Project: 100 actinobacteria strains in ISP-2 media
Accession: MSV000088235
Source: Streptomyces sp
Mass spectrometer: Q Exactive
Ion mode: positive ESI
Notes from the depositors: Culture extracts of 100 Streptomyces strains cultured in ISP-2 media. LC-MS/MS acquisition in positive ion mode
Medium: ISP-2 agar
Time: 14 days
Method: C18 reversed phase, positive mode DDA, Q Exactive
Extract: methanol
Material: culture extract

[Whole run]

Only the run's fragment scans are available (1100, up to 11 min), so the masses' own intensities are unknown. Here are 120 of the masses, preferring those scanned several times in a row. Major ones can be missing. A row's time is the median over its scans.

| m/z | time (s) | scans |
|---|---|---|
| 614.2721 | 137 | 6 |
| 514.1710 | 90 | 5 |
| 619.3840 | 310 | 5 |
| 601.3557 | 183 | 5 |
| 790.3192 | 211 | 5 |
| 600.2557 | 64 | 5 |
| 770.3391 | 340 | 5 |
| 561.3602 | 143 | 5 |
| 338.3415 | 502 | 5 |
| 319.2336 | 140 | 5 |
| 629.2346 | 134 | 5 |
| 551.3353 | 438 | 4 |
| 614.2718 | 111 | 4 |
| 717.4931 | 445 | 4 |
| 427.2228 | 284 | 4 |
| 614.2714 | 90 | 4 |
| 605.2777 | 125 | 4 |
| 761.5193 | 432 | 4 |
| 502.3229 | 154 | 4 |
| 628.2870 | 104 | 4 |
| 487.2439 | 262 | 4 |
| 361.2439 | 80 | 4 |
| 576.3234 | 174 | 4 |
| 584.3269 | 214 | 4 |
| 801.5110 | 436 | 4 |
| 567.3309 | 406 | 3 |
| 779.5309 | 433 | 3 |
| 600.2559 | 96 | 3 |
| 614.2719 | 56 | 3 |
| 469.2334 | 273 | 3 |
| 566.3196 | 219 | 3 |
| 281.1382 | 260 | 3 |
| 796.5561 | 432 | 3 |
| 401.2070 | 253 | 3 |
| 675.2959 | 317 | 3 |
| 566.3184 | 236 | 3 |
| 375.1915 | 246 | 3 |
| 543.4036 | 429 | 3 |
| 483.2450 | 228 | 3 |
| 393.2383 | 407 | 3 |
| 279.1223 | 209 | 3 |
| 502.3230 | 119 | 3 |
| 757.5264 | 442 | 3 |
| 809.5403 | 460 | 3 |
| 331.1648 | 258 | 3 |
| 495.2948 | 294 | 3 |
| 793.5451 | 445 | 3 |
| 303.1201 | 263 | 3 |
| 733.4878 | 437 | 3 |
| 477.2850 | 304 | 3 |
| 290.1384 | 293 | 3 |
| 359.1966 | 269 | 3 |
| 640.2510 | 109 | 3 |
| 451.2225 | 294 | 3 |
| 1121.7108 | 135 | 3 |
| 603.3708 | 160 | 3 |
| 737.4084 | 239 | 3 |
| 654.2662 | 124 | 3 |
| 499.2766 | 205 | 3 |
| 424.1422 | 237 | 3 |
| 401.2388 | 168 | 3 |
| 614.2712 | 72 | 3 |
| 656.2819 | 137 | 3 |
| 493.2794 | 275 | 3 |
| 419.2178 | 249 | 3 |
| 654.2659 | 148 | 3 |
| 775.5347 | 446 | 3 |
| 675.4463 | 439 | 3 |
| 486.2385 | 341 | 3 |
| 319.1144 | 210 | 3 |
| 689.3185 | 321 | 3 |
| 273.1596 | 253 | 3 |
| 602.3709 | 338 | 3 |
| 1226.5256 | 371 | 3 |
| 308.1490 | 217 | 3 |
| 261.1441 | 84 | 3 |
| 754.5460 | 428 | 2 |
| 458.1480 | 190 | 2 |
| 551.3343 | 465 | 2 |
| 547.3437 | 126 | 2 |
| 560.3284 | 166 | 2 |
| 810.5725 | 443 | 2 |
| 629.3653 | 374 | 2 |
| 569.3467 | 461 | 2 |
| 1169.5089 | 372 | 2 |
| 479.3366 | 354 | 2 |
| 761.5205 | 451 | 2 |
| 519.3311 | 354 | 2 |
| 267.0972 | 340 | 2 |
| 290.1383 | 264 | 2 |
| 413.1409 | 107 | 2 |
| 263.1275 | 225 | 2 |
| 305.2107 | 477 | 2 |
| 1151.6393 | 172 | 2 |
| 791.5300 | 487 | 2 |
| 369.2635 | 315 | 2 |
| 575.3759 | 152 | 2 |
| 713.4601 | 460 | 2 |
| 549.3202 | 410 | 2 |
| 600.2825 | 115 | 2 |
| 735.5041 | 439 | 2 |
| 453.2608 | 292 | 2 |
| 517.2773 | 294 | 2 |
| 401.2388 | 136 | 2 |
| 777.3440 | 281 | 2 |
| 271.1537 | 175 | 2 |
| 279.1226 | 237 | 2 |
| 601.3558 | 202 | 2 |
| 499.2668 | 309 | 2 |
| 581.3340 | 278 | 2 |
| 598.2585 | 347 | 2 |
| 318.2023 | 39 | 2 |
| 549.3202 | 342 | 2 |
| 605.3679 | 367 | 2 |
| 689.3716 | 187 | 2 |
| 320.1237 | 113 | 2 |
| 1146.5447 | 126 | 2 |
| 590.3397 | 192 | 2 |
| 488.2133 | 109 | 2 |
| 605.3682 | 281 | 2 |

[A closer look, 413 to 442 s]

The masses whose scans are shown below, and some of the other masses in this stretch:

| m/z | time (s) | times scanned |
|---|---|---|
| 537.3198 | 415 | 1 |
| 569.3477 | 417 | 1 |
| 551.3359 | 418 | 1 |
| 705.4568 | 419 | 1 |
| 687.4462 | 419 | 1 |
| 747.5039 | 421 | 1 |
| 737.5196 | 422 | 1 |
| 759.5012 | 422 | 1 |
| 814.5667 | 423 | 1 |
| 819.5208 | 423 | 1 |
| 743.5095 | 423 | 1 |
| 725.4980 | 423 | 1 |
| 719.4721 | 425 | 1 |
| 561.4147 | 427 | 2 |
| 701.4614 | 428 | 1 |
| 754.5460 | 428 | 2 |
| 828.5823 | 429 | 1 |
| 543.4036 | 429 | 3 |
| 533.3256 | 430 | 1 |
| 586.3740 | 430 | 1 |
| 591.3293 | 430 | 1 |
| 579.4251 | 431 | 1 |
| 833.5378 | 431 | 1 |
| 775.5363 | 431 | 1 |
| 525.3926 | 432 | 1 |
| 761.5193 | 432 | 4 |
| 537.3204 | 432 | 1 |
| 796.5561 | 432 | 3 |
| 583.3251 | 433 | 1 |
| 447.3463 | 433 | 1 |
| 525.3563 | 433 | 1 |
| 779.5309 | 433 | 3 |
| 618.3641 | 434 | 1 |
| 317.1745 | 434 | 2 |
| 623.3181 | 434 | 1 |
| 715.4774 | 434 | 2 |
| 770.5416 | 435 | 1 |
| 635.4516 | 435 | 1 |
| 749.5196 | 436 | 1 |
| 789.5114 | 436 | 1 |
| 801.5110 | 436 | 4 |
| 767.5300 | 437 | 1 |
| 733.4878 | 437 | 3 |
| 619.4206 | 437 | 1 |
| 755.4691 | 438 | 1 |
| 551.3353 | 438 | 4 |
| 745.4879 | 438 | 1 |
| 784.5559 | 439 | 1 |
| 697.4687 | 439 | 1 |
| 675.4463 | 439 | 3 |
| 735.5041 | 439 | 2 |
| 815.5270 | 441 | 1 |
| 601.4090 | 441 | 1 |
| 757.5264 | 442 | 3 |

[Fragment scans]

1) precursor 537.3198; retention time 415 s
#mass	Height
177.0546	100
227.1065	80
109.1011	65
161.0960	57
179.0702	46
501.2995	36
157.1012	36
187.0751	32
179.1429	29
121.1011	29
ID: Ion formula probably C33H45O6+.
Peaks:
501.2995 C33H41O4+
227.1065 C15H15O2+
187.0751 C12H11O2+
179.1429 C12H19O+
179.0702 C10H11O3+
177.0546 C10H9O3+
161.0960 C11H13O+
157.1012 C12H13+
121.1011 C9H13+
109.1011 C8H13+

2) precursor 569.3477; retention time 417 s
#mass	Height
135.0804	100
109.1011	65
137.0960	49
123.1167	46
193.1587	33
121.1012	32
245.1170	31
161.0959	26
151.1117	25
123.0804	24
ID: Composition C34H49O7+; not identified further.
Peaks:
245.1170 C15H17O3+
193.1587 C13H21O+
161.0959 C11H13O+
151.1117 C10H15O+
137.0960 C9H13O+
135.0804 C9H11O+
123.1167 C9H15+
121.1012 C9H13+
109.1011 C8H13+

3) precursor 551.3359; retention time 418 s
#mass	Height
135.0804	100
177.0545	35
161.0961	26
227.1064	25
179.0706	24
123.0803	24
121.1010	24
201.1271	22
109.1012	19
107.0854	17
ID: Composition C34H47O6+; not identified further.
Peaks:
227.1064 C15H15O2+
201.1271 C14H17O+
179.0706 C10H11O3+
177.0545 C10H9O3+
161.0961 C11H13O+
135.0804 C9H11O+
121.1010 C9H13+
109.1012 C8H13+
107.0854 C8H11+

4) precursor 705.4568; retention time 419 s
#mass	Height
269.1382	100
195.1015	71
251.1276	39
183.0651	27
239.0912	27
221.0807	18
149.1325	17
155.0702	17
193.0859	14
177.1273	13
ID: Ion formula probably C40H65O10+.
Peaks:
269.1382 C14H21O5+
251.1276 C14H19O4+
239.0912 C12H15O5+
221.0807 C12H13O4+
195.1015 C11H15O3+
193.0859 C11H13O3+
183.0651 C9H11O4+
177.1273 C12H17O+
155.0702 C8H11O3+
149.1325 C11H17+

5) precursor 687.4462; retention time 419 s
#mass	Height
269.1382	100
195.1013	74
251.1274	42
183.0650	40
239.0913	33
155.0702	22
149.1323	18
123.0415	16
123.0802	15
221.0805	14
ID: Ion formula probably C40H63O9+. Another ion of the same compound would help confirm this.
Peaks:
269.1382 C14H21O5+
251.1274 C14H19O4+
239.0913 C12H15O5+
221.0805 C12H13O4+
195.1013 C11H15O3+
183.0650 C9H11O4+
155.0702 C8H11O3+
149.1323 C11H17+

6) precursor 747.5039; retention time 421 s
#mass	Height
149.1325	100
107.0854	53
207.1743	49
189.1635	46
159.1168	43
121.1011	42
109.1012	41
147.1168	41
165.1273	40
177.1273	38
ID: Composition C43H71O10+; not identified further.
Peaks:
207.1743 C14H23O+
189.1635 C14H21+
177.1273 C12H17O+
165.1273 C11H17O+
159.1168 C12H15+
149.1325 C11H17+
147.1168 C11H15+
121.1011 C9H13+
109.1012 C8H13+
107.0854 C8H11+

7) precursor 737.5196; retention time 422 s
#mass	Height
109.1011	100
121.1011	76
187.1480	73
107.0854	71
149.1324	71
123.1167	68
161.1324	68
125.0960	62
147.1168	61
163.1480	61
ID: C42H73O10+; most likely C42H72O10 as [M+H]+. No structure assigned.
Peaks:
187.1480 C14H19+
163.1480 C12H19+
161.1324 C12H17+
149.1324 C11H17+
147.1168 C11H15+
125.0960 C8H13O+
123.1167 C9H15+
121.1011 C9H13+
109.1011 C8H13+
107.0854 C8H11+

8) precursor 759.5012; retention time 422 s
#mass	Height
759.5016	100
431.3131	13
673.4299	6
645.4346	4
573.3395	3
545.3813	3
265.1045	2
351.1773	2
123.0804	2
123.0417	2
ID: Comes out with scan 7, and the two masses fit one molecule, C42H72O10, as [M+H]+ there and [M+Na]+ here. So this ion is probably C42H72NaO10+.
Peaks:
759.5016 C42H72NaO10+ precursor
573.3395 C31H50NaO8+
431.3131 C25H44NaO4+
351.1773 C17H28NaO6+
265.1045 C12H18NaO5+
123.0417 C5H8NaO2+

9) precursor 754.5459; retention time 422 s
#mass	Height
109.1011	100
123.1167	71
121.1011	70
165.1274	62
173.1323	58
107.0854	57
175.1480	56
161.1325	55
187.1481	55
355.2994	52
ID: Ion formula probably C42H76NO10+.
Peaks:
355.2994 C25H39O+
187.1481 C14H19+
175.1480 C13H19+
173.1323 C13H17+
165.1274 C11H17O+
161.1325 C12H17+
123.1167 C9H15+
121.1011 C9H13+
109.1011 C8H13+
107.0854 C8H11+

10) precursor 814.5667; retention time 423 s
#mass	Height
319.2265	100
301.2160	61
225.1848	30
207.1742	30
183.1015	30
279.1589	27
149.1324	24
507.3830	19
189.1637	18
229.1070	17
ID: Ion formula probably C44H80NO12+. Another ion of the same compound would help confirm this.
Peaks:
319.2265 C20H31O3+
301.2160 C20H29O2+
279.1589 C16H23O4+
229.1070 C11H17O5+
225.1848 C14H25O2+
207.1742 C14H23O+
189.1637 C14H21+
183.1015 C10H15O3+
149.1324 C11H17+

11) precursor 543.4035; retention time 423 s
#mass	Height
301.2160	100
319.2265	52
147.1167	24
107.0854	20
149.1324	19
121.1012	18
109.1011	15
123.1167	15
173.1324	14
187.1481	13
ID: Composition C34H55O5+; not identified further.
Peaks:
319.2265 C20H31O3+
301.2160 C20H29O2+
187.1481 C14H19+
173.1324 C13H17+
149.1324 C11H17+
147.1167 C11H15+
123.1167 C9H15+
121.1012 C9H13+
109.1011 C8H13+
107.0854 C8H11+

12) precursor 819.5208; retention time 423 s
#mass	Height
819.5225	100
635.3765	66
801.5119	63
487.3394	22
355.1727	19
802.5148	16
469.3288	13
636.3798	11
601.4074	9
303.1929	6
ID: Ion formula probably C44H76NaO12+.
Peaks:
819.5225 C44H76NaO12+ precursor
801.5119 C44H74NaO11+
487.3394 C28H48NaO5+
469.3288 C28H46NaO4+
355.1727 C16H28NaO7+
303.1929 C17H28NaO3+

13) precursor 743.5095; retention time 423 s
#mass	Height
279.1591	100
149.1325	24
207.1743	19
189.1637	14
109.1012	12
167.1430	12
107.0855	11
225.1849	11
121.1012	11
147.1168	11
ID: Ion formula probably C44H71O9+.
Peaks:
279.1591 C16H23O4+
225.1849 C14H25O2+
207.1743 C14H23O+
189.1637 C14H21+
167.1430 C11H19O+
149.1325 C11H17+
147.1168 C11H15+
121.1012 C9H13+
109.1012 C8H13+
107.0855 C8H11+

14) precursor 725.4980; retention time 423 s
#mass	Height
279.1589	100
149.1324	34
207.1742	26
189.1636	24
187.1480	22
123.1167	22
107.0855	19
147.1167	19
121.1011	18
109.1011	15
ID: Ion formula probably C44H69O8+.
Peaks:
279.1589 C16H23O4+
207.1742 C14H23O+
189.1636 C14H21+
187.1480 C14H19+
149.1324 C11H17+
147.1167 C11H15+
123.1167 C9H15+
121.1011 C9H13+
109.1011 C8H13+
107.0855 C8H11+

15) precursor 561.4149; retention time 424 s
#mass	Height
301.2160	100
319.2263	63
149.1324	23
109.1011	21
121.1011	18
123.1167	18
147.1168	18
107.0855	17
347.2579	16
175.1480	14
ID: Composition C34H57O6+; not identified further.
Peaks:
347.2579 C22H35O3+
319.2263 C20H31O3+
301.2160 C20H29O2+
175.1480 C13H19+
149.1324 C11H17+
147.1168 C11H15+
123.1167 C9H15+
121.1011 C9H13+
109.1011 C8H13+
107.0855 C8H11+

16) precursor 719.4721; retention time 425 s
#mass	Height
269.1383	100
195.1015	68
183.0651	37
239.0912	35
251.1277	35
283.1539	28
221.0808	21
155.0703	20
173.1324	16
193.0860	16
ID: Tentative formulas, best first: C41H67O10+ 0.79. The first would be C41H66O10 as [M+H]+. Under C41H67O10+: fragments: 283.1539 C15H23O5+, 269.1383 C14H21O5+, 251.1277 C14H19O4+, 239.0912 C12H15O5+, 221.0808 C12H13O4+, 195.1015 C11H15O3+, 193.0860 C11H13O3+, 183.0651 C9H11O4+, 173.1324 C13H17+, 155.0703 C8H11O3+.

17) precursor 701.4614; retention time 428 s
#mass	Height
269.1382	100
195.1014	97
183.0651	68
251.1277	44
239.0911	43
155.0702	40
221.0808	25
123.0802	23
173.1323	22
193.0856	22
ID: Tentative formulas, best first: C41H65O9+ 0.79. The first would be C41H64O9 as [M+H]+. Under C41H65O9+: assigned product ions: 269.1382 C14H21O5+, 251.1277 C14H19O4+, 239.0911 C12H15O5+, 221.0808 C12H13O4+, 195.1014 C11H15O3+, 193.0856 C11H13O3+, 183.0651 C9H11O4+, 173.1323 C13H17+, 155.0702 C8H11O3+.

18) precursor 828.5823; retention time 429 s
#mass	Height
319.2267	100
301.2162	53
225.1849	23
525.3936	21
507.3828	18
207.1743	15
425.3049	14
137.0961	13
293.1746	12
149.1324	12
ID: Ion formula probably C45H82NO12+.
Peaks:
425.3049 C28H41O3+
319.2267 C20H31O3+
301.2162 C20H29O2+
293.1746 C17H25O4+
225.1849 C14H25O2+
207.1743 C14H23O+
149.1324 C11H17+
137.0961 C9H13O+

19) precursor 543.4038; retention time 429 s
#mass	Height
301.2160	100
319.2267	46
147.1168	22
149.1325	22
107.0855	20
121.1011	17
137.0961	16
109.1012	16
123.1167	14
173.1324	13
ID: Composition C34H55O5+; not identified further.
Peaks:
319.2267 C20H31O3+
301.2160 C20H29O2+
173.1324 C13H17+
149.1325 C11H17+
147.1168 C11H15+
137.0961 C9H13O+
123.1167 C9H15+
121.1011 C9H13+
109.1012 C8H13+
107.0855 C8H11+

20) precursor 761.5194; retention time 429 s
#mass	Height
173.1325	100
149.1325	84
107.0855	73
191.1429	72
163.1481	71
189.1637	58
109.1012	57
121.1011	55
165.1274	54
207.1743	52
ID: C44H73O10+; most likely C44H72O10 as [M+H]+. No structure assigned.
Peaks:
207.1743 C14H23O+
191.1429 C13H19O+
189.1637 C14H21+
173.1325 C13H17+
165.1274 C11H17O+
163.1481 C12H19+
149.1325 C11H17+
121.1011 C9H13+
109.1012 C8H13+
107.0855 C8H11+

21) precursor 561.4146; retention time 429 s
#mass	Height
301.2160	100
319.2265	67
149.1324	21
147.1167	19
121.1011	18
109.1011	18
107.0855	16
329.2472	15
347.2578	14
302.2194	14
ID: Composition C34H57O6+; not identified further.
Peaks:
347.2578 C22H35O3+
329.2472 C22H33O2+
319.2265 C20H31O3+
301.2160 C20H29O2+
149.1324 C11H17+
147.1167 C11H15+
121.1011 C9H13+
109.1011 C8H13+
107.0855 C8H11+

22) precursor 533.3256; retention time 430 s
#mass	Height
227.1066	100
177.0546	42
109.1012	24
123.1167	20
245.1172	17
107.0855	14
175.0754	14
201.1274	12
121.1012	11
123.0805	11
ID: Ion formula probably C34H45O5+.
Peaks:
245.1172 C15H17O3+
227.1066 C15H15O2+
201.1274 C14H17O+
177.0546 C10H9O3+
175.0754 C11H11O2+
123.1167 C9H15+
121.1012 C9H13+
109.1012 C8H13+
107.0855 C8H11+

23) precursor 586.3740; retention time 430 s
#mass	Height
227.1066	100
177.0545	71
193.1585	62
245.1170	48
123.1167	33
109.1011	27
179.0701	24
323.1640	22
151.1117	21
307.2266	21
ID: Ion formula probably C34H52NO7+.
Peaks:
323.1640 C21H23O3+
307.2266 C19H31O3+
245.1170 C15H17O3+
227.1066 C15H15O2+
193.1585 C13H21O+
179.0701 C10H11O3+
177.0545 C10H9O3+
151.1117 C10H15O+
123.1167 C9H15+
109.1011 C8H13+

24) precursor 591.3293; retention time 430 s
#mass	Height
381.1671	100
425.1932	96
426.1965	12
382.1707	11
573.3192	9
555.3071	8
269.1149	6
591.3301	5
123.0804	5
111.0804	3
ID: Ion formula probably C34H48NaO7+.
Peaks:
591.3301 C34H48NaO7+ precursor
573.3192 C34H46NaO6+
425.1932 C23H30NaO6+
381.1671 C21H26NaO5+
269.1149 C15H18NaO3+

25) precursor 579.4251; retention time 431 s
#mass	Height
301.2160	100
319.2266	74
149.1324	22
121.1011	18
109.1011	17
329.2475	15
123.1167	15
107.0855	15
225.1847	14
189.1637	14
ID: Ion formula probably C34H59O7+.
Peaks:
329.2475 C22H33O2+
319.2266 C20H31O3+
301.2160 C20H29O2+
225.1847 C14H25O2+
189.1637 C14H21+
149.1324 C11H17+
123.1167 C9H15+
121.1011 C9H13+
109.1011 C8H13+
107.0855 C8H11+

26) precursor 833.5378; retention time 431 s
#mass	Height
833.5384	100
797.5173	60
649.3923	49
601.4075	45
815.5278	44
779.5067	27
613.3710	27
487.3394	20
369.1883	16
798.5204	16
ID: Losses from the precursor: H2O to 815.5278, 2 H2O to 797.5173, 3 H2O to 779.5067.

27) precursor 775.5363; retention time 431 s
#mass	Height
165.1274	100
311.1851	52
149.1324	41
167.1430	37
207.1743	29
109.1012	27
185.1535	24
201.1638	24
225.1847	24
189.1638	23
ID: [M+H]+ of C45H74O10; a weak lead is Oligomycin C, CCC1C=CC=CCC(C)C(O)C(C)C(=O)C(C)C(O)C(C)C(=O)C(C)C(O)C(C)C=CC(=O)OC2C(C)C(CC1)OC1(CCC(C)C(CC(C)O)O1)C2C or something close to it.
Candidates for C45H74O10 [M+H]+, with the chance of each:
Oligomycin C, CCC1C=CC=CCC(C)C(O)C(C)C(=O)C(C)C(O)C(C)C(=O)C(C)C(O)C(C)C=CC(=O)OC2C(C)C(CC1)OC1(CCC(C)C(CC(C)O)O1)C2C, p=0.31
something else, p=0.69
Peaks:
311.1851 C17H27O5+
225.1847 C14H25O2+
207.1743 C14H23O+
201.1638 C15H21+
189.1638 C14H21+
185.1535 C11H21O2+
167.1430 C11H19O+
165.1274 C11H17O+
149.1324 C11H17+
109.1012 C8H13+

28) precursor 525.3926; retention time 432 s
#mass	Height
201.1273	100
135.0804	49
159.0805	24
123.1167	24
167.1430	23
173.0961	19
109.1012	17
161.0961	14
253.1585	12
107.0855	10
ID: Composition C34H53O4+; not identified further. Another ion of the same compound would help confirm this.
Peaks:
253.1585 C18H21O+
201.1273 C14H17O+
173.0961 C12H13O+
167.1430 C11H19O+
161.0961 C11H13O+
159.0805 C11H11O+
135.0804 C9H11O+
123.1167 C9H15+
109.1012 C8H13+
107.0855 C8H11+

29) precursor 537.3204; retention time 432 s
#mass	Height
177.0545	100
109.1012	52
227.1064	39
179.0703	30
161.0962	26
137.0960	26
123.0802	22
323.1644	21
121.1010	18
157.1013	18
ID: Ion formula probably C33H45O6+.
Peaks:
323.1644 C21H23O3+
227.1064 C15H15O2+
179.0703 C10H11O3+
177.0545 C10H9O3+
161.0962 C11H13O+
157.1013 C12H13+
137.0960 C9H13O+
121.1010 C9H13+
109.1012 C8H13+

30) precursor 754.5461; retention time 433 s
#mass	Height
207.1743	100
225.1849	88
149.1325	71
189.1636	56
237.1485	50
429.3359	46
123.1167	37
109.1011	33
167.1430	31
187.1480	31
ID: Ion formula probably C42H76NO10+.
Peaks:
429.3359 C28H45O3+
237.1485 C14H21O3+
225.1849 C14H25O2+
207.1743 C14H23O+
189.1636 C14H21+
187.1480 C14H19+
167.1430 C11H19O+
149.1325 C11H17+
123.1167 C9H15+
109.1011 C8H13+

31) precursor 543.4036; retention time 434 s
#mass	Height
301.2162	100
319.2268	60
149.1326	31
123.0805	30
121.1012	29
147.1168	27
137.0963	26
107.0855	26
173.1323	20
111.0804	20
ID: Composition C34H55O5+; not identified further.
Peaks:
319.2268 C20H31O3+
301.2162 C20H29O2+
173.1323 C13H17+
149.1326 C11H17+
147.1168 C11H15+
137.0963 C9H13O+
121.1012 C9H13+
111.0804 C7H11O+
107.0855 C8H11+

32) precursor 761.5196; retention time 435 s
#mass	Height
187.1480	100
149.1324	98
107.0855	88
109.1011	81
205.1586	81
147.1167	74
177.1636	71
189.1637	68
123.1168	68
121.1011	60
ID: C44H73O10+; most likely C44H72O10 as [M+H]+. No structure assigned.
Peaks:
205.1586 C14H21O+
189.1637 C14H21+
187.1480 C14H19+
177.1636 C13H21+
149.1324 C11H17+
147.1167 C11H15+
123.1168 C9H15+
121.1011 C9H13+
109.1011 C8H13+
107.0855 C8H11+

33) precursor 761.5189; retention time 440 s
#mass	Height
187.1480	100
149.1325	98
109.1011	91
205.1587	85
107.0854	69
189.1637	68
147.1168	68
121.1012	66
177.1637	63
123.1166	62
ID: C44H73O10+; most likely C44H72O10 as [M+H]+. No structure assigned.
Peaks:
205.1587 C14H21O+
189.1637 C14H21+
187.1480 C14H19+
177.1637 C13H21+
149.1325 C11H17+
147.1168 C11H15+
123.1166 C9H15+
121.1012 C9H13+
109.1011 C8H13+
107.0854 C8H11+

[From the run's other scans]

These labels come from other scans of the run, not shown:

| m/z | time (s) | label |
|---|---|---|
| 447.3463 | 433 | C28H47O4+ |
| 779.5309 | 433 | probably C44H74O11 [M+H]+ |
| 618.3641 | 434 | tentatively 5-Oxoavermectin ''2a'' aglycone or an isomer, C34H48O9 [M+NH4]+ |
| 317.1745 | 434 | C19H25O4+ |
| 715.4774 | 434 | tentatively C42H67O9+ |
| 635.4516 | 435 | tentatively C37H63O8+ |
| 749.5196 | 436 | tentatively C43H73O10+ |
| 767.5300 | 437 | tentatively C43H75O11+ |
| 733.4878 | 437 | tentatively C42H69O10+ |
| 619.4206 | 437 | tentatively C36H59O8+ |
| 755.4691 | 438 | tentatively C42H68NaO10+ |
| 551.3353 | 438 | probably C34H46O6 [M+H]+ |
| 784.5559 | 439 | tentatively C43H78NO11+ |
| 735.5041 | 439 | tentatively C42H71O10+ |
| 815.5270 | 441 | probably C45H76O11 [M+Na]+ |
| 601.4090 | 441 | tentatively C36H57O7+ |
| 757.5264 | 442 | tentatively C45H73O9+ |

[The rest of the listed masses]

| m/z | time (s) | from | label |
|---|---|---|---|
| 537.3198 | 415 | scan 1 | tentatively C33H45O6+ |
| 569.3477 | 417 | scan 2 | C34H49O7+ |
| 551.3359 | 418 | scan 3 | C34H47O6+ |
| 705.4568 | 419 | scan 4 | tentatively C40H65O10+ |
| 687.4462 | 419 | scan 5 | tentatively C40H63O9+ |
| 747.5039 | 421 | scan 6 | C43H71O10+ |
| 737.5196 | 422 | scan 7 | probably C42H72O10 [M+H]+ |
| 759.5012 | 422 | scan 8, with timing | probably [M+Na]+ of the molecule that gives 737.5196 (C42H72O10) |
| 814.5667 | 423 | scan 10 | tentatively C44H80NO12+ |
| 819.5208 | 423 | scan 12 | tentatively C44H76NaO12+ |
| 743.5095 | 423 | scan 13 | tentatively C44H71O9+ |
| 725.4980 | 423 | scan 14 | tentatively C44H69O8+ |
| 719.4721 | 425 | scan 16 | unknown |
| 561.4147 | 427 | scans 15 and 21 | C34H57O6+ |
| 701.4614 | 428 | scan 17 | unknown |
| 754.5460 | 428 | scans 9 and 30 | tentatively C42H76NO10+ |
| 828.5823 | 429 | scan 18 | tentatively C45H82NO12+ |
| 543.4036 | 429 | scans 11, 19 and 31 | C34H55O5+ |
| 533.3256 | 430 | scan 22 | tentatively C34H45O5+ |
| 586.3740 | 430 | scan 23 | tentatively C34H52NO7+ |
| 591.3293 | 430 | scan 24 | tentatively C34H48NaO7+ |
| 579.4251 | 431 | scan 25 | tentatively C34H59O7+ |
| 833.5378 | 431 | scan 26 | unknown |
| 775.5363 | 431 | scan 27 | tentatively Oligomycin C or an isomer, C45H74O10 [M+H]+ |
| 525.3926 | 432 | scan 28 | probably C34H53O4+ |
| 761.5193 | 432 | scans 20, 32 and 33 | probably C44H72O10 [M+H]+ |
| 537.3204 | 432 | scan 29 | tentatively C33H45O6+ |
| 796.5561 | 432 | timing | probably [M+NH4]+ of the molecule that gives 779.5309 (C44H74O11) |
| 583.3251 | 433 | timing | probably [M+H-H2O]+ of the molecule that gives 618.3641 (tentatively 5-Oxoavermectin ''2a'' aglycone or an isomer) |
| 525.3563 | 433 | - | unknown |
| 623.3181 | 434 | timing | probably [M+Na]+ of the molecule that gives 618.3641 (tentatively 5-Oxoavermectin ''2a'' aglycone or an isomer) |
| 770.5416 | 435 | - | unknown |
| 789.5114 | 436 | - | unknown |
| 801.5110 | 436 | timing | probably [M+Na]+ of the molecule that gives 779.5309 (C44H74O11) |
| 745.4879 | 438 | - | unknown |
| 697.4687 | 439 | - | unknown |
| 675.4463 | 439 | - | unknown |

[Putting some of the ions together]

- At 422 s, 2 masses probably come from one molecule, C42H72O10: 737.5196 [M+H]+ and 759.5012 [M+Na]+.
- At 433 s, 3 masses probably come from one molecule, C44H74O11: 779.5309 [M+H]+, 801.5110 [M+Na]+ and 796.5561 [M+NH4]+.
- At 434 s, 3 masses probably come from one molecule, tentatively 5-Oxoavermectin ''2a'' aglycone or an isomer (C34H48O9): 618.3641 [M+NH4]+, 623.3181 [M+Na]+ and 583.3251 [M+H-H2O]+.